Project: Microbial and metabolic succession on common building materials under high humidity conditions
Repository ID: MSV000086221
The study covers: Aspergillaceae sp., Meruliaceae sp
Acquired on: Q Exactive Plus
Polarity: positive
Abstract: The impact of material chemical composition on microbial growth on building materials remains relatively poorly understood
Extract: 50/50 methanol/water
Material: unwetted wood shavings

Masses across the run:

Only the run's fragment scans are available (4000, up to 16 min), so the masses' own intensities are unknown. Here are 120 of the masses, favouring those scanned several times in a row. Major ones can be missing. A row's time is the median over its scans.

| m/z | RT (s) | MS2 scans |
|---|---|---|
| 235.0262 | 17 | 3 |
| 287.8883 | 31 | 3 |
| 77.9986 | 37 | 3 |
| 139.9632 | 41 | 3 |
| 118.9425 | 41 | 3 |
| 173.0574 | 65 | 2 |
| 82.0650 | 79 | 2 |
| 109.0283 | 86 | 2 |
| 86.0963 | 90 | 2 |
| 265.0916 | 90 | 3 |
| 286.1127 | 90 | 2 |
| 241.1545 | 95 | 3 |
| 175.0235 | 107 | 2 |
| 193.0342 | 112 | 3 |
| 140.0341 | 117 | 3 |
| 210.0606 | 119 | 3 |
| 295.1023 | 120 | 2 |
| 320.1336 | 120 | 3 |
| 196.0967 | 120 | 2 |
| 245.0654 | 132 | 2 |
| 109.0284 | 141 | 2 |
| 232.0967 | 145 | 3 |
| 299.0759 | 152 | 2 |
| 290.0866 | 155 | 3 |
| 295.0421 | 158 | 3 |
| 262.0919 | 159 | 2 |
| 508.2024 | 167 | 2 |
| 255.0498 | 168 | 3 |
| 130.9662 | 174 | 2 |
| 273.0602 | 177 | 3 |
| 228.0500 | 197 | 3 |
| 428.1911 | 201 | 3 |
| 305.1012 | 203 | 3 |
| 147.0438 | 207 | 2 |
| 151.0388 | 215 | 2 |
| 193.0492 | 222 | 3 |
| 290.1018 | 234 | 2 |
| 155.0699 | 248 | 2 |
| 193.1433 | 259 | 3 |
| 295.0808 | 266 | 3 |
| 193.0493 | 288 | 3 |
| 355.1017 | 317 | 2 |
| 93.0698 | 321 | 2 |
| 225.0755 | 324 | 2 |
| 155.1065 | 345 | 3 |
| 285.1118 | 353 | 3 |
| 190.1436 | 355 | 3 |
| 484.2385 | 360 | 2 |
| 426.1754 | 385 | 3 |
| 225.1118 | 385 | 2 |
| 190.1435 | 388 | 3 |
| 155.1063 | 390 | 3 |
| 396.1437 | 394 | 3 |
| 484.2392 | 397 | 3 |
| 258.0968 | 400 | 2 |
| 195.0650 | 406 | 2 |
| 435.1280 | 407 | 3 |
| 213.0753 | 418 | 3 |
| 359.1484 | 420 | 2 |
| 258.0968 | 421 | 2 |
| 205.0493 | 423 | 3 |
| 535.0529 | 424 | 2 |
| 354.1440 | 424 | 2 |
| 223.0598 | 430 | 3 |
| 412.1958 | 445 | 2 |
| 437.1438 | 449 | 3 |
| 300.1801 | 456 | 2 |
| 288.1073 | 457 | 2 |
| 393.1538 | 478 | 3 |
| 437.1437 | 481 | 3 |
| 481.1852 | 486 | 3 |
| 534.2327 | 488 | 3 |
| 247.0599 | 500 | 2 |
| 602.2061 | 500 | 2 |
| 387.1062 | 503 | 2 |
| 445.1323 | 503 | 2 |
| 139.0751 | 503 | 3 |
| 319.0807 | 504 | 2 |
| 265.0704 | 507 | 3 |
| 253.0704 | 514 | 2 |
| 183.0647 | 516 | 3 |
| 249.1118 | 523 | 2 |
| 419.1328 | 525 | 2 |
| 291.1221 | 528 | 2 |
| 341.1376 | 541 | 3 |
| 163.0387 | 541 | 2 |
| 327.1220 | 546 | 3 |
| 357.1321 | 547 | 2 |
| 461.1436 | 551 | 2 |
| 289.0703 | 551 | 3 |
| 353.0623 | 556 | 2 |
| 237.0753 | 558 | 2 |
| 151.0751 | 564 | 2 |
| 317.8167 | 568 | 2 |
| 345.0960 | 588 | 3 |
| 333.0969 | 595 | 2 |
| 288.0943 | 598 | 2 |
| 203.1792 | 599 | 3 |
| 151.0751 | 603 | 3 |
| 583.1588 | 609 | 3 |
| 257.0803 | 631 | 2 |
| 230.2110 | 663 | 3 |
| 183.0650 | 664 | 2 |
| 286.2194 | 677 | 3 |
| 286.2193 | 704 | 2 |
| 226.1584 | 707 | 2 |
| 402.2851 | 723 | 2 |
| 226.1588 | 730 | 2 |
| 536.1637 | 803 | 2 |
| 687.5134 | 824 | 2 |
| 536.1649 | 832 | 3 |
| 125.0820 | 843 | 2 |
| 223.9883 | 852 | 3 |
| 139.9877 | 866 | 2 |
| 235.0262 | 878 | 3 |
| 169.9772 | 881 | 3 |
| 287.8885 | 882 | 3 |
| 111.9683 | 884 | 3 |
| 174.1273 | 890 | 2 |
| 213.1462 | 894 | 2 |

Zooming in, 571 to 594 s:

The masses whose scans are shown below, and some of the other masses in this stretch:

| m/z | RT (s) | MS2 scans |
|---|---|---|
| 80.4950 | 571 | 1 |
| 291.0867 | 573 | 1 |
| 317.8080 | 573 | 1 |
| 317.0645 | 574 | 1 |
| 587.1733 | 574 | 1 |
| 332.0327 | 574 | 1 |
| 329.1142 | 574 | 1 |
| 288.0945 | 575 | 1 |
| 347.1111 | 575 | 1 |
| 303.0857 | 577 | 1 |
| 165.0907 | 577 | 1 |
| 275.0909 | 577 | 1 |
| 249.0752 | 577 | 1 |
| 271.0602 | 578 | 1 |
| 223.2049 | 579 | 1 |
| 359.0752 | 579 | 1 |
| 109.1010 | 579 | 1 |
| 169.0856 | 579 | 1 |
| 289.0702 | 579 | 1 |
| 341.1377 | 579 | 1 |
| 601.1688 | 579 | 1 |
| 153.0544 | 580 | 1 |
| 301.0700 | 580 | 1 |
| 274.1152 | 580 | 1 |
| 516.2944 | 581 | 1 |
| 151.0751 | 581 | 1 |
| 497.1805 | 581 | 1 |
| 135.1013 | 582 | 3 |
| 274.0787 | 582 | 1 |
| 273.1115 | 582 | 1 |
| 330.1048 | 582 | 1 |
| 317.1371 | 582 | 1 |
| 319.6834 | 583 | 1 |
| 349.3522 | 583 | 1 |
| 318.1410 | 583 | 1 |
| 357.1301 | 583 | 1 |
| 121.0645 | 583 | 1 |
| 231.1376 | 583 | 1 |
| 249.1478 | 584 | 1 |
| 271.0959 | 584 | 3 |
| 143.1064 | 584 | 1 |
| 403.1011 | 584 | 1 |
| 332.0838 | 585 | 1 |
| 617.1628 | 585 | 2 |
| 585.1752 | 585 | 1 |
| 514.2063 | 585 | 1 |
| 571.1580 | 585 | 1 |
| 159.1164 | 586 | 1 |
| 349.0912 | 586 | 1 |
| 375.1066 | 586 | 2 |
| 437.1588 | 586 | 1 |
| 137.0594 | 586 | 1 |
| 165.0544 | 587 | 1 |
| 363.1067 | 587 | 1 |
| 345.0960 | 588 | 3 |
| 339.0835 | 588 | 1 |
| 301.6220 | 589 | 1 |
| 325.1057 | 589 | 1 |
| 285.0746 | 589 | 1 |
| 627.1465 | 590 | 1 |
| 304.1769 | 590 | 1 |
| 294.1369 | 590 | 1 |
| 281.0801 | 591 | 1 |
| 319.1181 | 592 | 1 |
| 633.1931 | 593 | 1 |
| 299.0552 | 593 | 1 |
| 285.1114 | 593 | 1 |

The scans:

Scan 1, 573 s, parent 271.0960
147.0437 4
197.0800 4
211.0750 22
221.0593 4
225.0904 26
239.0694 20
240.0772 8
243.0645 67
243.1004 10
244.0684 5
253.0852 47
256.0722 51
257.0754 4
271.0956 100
Assigned ions: 253.0852 C16H13O3+, 243.1004 C15H15O3+, 243.0645 C14H11O4+, 239.0694 C15H11O3+, 225.0904 C15H13O2+, 211.0750 C14H11O2+. The ion is C16H15O4+.

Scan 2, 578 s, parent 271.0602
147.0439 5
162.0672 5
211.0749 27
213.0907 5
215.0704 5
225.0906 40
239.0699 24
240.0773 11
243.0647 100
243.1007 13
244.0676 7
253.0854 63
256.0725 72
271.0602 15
Precursor loses CO to 243.0647. Fragments: 243.0647 C14H11O4+, 215.0704 C13H11O3+, 147.0439 C9H7O2+. Best ion formula, uncertain: C15H11O5+.

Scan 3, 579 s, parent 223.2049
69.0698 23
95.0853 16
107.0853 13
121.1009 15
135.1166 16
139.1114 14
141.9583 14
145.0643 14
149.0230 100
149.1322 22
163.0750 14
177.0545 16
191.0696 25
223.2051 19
Assigned ions: 149.1322 C11H17+, 95.0853 C7H11+, 69.0698 C5H9+. The ion is C15H27O+.

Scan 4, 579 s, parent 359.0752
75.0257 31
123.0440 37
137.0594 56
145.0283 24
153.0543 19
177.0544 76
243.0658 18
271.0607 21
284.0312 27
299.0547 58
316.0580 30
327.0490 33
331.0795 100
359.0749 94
Precursor loses CO to 331.0795, CH4O to 327.0490, C2H4O2 to 299.0547. Assigned ions: 331.0795 C17H15O7+, 299.0547 C16H11O6+, 177.0544 C10H9O3+. C18H15O8+; most likely C18H14O8 as [M+H]+. No structure assigned.

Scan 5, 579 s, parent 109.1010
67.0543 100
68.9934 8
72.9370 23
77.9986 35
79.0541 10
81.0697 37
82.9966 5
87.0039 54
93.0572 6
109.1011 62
Precursor loses C2H4 to 81.0697, C3H6 to 67.0543. Best ion formula, uncertain: C8H13+.

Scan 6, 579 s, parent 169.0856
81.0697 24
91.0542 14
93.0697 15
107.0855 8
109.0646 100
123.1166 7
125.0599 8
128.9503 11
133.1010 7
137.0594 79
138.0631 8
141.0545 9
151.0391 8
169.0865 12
Fragment formulas: 141.0545 C7H9O3+, 137.0594 C8H9O2+, 109.0646 C7H9O+, 93.0697 C7H9+, 91.0542 C7H7+, 81.0697 C6H9+. The ion is C9H13O3+.

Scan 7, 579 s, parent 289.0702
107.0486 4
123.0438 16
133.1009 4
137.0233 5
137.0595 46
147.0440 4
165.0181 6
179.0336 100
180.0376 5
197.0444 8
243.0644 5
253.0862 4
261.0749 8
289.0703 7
Assigned product ions: 179.0336 C9H7O4+, 137.0595 C8H9O2+. C15H13O6+; most likely C15H12O6 as [M+H]+. No structure assigned.

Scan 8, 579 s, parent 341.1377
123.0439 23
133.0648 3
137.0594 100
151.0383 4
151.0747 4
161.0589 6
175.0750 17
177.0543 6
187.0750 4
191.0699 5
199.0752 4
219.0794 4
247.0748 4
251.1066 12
Assigned ions: 137.0594 C8H9O2+, 123.0439 C7H7O2+. Tentatively pinoresinol, COc1cc(C2OCC3C(c4ccc(O)c(OC)c4)OCC23)ccc1O or a related isomer (C20H22O6, [M+H-H2O]+).
Ranked candidates for C20H22O6 [M+H-H2O]+: pinoresinol, COc1cc(C2OCC3C(c4ccc(O)c(OC)c4)OCC23)ccc1O, p=0.35; Dehydrodiconiferyl alcohol, COc1cc(C2Oc3c(OC)cc(C=CCO)cc3C2CO)ccc1O, p=0.09; none of these, p=0.56

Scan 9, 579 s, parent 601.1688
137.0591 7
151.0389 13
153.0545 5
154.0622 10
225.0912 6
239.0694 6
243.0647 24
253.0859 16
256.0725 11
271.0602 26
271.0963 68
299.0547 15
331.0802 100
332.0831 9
Ranked ion formulas (unconfirmed): C33H29O11+, score 0.61. Top candidate: [M+H]+ of C33H28O11. Under C33H29O11+: assigned ions: 331.0802 C17H15O7+, 271.0963 C16H15O4+.

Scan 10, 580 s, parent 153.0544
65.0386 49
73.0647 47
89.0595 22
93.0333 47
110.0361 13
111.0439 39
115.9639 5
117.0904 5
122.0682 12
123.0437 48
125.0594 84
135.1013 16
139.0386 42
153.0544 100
Fragment formulas: 125.0594 C7H9O2+, 123.0437 C7H7O2+, 65.0386 C5H5+. The ion is C8H9O3+.

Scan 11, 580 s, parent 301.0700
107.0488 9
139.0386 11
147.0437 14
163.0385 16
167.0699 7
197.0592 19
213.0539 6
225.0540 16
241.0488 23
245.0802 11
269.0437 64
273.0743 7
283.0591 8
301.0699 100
Fragments: 269.0437 C15H9O5+, 241.0488 C14H9O4+, 225.0540 C14H9O3+, 197.0592 C13H9O2+, 163.0385 C9H7O3+, 147.0437 C9H7O2+. The ion is C16H13O6+.

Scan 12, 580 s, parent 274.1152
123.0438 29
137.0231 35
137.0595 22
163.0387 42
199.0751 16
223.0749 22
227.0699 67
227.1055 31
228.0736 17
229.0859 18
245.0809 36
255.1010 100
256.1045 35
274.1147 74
Best ion formula, uncertain: C16H17O4+. What was isolated is the M+1 isotope of that ion.

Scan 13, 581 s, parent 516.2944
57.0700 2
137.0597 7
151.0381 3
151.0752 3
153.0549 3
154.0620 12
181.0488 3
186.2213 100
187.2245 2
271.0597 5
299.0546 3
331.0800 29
Ranked ion formulas (unconfirmed): C29H42NO7+, score 0.68. Under C29H42NO7+: assigned product ions: 331.0800 C17H15O7+, 186.2213 C12H28N+, 137.0597 C8H9O2+.

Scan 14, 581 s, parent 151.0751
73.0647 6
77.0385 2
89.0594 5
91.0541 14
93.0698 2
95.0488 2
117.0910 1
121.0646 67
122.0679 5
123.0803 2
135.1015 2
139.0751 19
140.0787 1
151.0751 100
Fragment formulas: 121.0646 C8H9O+, 91.0541 C7H7+. The ion is C9H11O2+.

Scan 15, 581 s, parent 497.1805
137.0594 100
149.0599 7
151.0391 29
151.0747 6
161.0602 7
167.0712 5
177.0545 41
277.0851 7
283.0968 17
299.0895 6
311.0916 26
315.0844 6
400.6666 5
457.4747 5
Assigned ions: 311.0916 C18H15O5+, 283.0968 C17H15O4+, 177.0545 C10H9O3+, 151.0391 C8H7O3+, 149.0599 C9H9O2+, 137.0594 C8H9O2+. C27H29O9+; most likely C27H28O9 as [M+H]+. No structure assigned.

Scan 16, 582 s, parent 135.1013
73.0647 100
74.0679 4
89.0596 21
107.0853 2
Precursor loses C2H6O to 89.0596. [M+H]+ of C6H14O3, probably 2-(2-Ethoxyethoxy)ethanol, CCOCCOCCO. Likely class: Organooxygen compounds.
Ranked candidates for C6H14O3 [M+H]+: 2-(2-Ethoxyethoxy)ethanol, CCOCCOCCO, p=0.80; none of these, p=0.20

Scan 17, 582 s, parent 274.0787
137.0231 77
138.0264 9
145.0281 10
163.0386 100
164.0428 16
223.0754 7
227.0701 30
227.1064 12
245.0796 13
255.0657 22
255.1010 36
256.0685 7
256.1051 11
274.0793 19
Reads as calcium adduct ion (CaC10H20NO3S+).

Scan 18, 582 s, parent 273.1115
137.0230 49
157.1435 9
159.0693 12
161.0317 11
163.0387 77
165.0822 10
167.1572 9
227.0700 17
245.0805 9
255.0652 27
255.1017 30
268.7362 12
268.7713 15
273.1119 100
Fragment formulas: 255.1017 C16H15O3+, 245.0805 C14H13O4+, 227.0700 C14H11O3+, 163.0387 C9H7O3+, 137.0230 C7H5O3+. The ion is C16H17O4+.

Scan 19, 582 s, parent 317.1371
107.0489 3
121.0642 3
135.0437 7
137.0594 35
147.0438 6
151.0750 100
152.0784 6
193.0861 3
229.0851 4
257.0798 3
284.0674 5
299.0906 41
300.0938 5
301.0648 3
Peaks explained: 151.0750 C9H11O2+, 147.0438 C9H7O2+, 137.0594 C8H9O2+, 135.0437 C8H7O2+. C18H21O5+; most likely C18H20O5 as [M+H]+. No structure assigned.

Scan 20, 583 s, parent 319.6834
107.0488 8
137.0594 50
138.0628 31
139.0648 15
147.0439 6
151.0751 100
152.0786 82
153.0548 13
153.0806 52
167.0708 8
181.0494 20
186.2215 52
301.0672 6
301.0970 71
No confident match or formula.

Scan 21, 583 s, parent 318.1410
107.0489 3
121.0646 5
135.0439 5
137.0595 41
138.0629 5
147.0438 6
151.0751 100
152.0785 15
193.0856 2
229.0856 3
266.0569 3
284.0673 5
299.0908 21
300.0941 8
C18H21O5+; most likely C18H20O5 as [M+H]+. No structure assigned. What was isolated is the M+1 isotope of that ion.

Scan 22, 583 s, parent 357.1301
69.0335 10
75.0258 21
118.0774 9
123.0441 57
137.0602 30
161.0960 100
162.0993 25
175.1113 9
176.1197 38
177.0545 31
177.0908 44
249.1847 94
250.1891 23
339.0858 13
Best ion formula, uncertain: C18H22NaO6+. This ion alone may not settle the call.

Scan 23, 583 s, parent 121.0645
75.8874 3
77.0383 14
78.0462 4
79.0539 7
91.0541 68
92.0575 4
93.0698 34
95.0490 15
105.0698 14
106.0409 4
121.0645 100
Fragments: 93.0698 C7H9+, 91.0541 C7H7+. The ion is C8H9O+. Likely class: Benzene and substituted derivatives.

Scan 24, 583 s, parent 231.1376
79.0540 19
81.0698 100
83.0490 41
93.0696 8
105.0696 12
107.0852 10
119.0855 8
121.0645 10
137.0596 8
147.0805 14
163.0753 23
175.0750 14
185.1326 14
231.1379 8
Fragments: 163.0753 C10H11O2+, 83.0490 C5H7O+, 81.0698 C6H9+, 79.0540 C6H7+. The ion is C15H19O2+.

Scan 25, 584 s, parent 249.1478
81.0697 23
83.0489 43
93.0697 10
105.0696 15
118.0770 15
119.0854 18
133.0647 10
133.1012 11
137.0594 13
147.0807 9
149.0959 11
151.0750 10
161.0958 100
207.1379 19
Fragment formulas: 161.0958 C11H13O+, 83.0489 C5H7O+, 81.0697 C6H9+. The ion is C15H21O3+.

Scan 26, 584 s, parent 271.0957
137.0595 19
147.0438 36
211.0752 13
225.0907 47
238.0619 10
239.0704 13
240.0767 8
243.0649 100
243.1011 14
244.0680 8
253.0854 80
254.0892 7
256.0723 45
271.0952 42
Assigned ions: 253.0854 C16H13O3+, 243.0649 C14H11O4+. The ion is C16H15O4+.

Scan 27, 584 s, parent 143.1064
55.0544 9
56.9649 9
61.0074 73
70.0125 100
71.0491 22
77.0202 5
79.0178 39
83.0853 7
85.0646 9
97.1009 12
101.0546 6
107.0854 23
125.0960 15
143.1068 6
Precursor loses H2O to 125.0960, 2 H2O to 107.0854, CH2O2 to 97.1009. Fragment formulas: 125.0960 C8H13O+, 107.0854 C8H11+, 97.1009 C7H13+, 85.0646 C5H9O+, 71.0491 C4H7O+, 55.0544 C4H7+. C8H15O2+; most likely C8H14O2 as [M+H]+. No structure assigned.

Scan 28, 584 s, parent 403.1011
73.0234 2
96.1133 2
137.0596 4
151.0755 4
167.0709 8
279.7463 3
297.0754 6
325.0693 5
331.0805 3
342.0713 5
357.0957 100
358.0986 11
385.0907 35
Precursor loses H2O to 385.0907, CH2O2 to 357.0957. Fragments: 385.0907 C20H17O8+, 357.0957 C19H17O7+, 167.0709 C9H11O3+. Best ion formula, uncertain: C20H19O9+.

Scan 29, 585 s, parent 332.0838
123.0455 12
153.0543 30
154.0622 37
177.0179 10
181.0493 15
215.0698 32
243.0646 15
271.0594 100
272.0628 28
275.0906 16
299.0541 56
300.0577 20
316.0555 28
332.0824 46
Best ion formula, uncertain: C17H15O7+. What was isolated is the M+1 isotope of that ion.

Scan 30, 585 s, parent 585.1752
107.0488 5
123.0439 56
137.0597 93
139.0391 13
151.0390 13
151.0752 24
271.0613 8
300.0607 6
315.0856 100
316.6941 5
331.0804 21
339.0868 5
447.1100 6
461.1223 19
Low-mass fragments fit 139.0391 C7H7O3+, 123.0439 C7H7O2+.

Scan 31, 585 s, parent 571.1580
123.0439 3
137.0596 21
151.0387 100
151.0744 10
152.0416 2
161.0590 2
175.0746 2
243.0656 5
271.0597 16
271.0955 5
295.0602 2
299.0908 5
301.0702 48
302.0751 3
Ranked ion formulas (unconfirmed): C32H27O10+, score 0.55. Top candidate: [M+H]+ of C32H26O10. Under C32H27O10+: fragments: 301.0702 C16H13O6+, 151.0387 C8H7O3+.

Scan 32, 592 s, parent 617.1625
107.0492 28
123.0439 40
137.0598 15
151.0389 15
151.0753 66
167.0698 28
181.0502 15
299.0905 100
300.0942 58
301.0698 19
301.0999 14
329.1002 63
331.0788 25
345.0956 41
Best ion formula, uncertain: C33H29O12+. A better scan would help confirm this.

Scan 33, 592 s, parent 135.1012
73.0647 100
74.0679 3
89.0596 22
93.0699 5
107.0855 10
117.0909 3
Precursor loses C2H6O to 89.0596. Peaks explained: 89.0596 C4H9O2+, 73.0647 C4H9O+. [M+H]+ of C6H14O3, probably 2-(2-Ethoxyethoxy)ethanol, CCOCCOCCO. Likely class: Organooxygen compounds.
Ranked candidates for C6H14O3 [M+H]+: 2-(2-Ethoxyethoxy)ethanol, CCOCCOCCO, p=0.80; none of these, p=0.20

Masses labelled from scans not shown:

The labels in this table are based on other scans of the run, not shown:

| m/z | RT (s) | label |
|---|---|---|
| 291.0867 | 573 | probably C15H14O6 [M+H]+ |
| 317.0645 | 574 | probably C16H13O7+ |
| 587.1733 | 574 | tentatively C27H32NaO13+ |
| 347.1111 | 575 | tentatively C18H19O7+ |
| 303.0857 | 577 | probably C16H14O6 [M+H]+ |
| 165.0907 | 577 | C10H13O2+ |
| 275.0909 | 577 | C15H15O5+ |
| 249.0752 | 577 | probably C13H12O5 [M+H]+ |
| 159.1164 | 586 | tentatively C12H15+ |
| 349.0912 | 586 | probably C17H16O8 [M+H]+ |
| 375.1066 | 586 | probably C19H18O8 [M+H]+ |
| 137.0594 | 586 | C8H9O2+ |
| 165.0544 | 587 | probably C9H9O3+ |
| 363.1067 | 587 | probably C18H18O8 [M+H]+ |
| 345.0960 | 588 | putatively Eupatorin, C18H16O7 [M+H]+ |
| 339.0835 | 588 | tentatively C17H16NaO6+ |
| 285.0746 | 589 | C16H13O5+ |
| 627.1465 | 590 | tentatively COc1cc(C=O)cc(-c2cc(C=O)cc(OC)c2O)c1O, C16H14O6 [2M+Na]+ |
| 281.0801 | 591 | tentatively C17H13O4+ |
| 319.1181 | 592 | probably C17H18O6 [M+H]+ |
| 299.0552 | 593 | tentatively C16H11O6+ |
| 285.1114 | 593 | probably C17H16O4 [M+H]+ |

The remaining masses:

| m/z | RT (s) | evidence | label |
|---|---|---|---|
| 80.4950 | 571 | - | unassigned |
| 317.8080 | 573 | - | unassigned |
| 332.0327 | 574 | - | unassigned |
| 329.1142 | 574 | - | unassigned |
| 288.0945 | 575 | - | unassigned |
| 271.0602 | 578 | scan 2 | tentatively C15H11O5+ |
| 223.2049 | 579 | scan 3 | probably C15H27O+ |
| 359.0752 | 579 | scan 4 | probably C18H14O8 [M+H]+ |
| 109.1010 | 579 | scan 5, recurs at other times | tentatively C8H13+ (perhaps background, or a peak's tail) |
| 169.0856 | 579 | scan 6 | C9H13O3+ |
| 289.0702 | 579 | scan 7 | probably C15H12O6 [M+H]+ |
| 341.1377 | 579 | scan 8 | tentatively pinoresinol or an isomer, C20H22O6 [M+H-H2O]+ |
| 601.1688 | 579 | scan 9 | unassigned |
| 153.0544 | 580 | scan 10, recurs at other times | C8H9O3+ (perhaps background, or a peak's tail) |
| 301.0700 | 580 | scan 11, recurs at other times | C16H13O6+ (perhaps background, or a peak's tail) |
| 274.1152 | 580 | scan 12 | perhaps an isotope peak of C16H17O4+ |
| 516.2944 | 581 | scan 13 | unassigned |
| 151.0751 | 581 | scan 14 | C9H11O2+ |
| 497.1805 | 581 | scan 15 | probably C27H28O9 [M+H]+ |
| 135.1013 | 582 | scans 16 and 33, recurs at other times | likely 2-(2-Ethoxyethoxy)ethanol, C6H14O3 [M+H]+, usually a lab contaminant (perhaps background, or a peak's tail) |
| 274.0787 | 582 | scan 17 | probably a calcium adduct ion |
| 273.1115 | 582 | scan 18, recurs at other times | C16H17O4+ (perhaps background, or a peak's tail) |
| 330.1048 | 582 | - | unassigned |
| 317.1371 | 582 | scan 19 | probably C18H20O5 [M+H]+ |
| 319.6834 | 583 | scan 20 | unassigned |
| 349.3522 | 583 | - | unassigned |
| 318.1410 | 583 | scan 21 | perhaps an isotope peak of C18H21O5+ |
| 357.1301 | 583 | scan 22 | tentatively C18H22NaO6+ |
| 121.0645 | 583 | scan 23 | C8H9O+ |
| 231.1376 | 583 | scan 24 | C15H19O2+ |
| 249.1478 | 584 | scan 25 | C15H21O3+ |
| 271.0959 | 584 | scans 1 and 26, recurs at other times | C16H15O4+ (perhaps background, or a peak's tail) |
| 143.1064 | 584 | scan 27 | probably C8H14O2 [M+H]+ |
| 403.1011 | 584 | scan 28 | tentatively C20H19O9+ |
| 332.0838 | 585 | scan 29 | perhaps an isotope peak of C17H15O7+ |
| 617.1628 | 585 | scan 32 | tentatively C33H29O12+ |
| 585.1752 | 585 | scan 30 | unassigned |
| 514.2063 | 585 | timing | probably [M+NH4]+ of the molecule that gives 497.1805 (C27H28O9) |
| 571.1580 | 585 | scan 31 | unassigned |
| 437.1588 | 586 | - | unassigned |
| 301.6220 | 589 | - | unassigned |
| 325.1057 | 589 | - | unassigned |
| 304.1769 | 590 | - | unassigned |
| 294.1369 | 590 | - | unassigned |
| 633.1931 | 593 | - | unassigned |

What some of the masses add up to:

- At 581 s, 2 masses probably come from one molecule, C27H28O9: 497.1805 [M+H]+ and 514.2063 [M+NH4]+.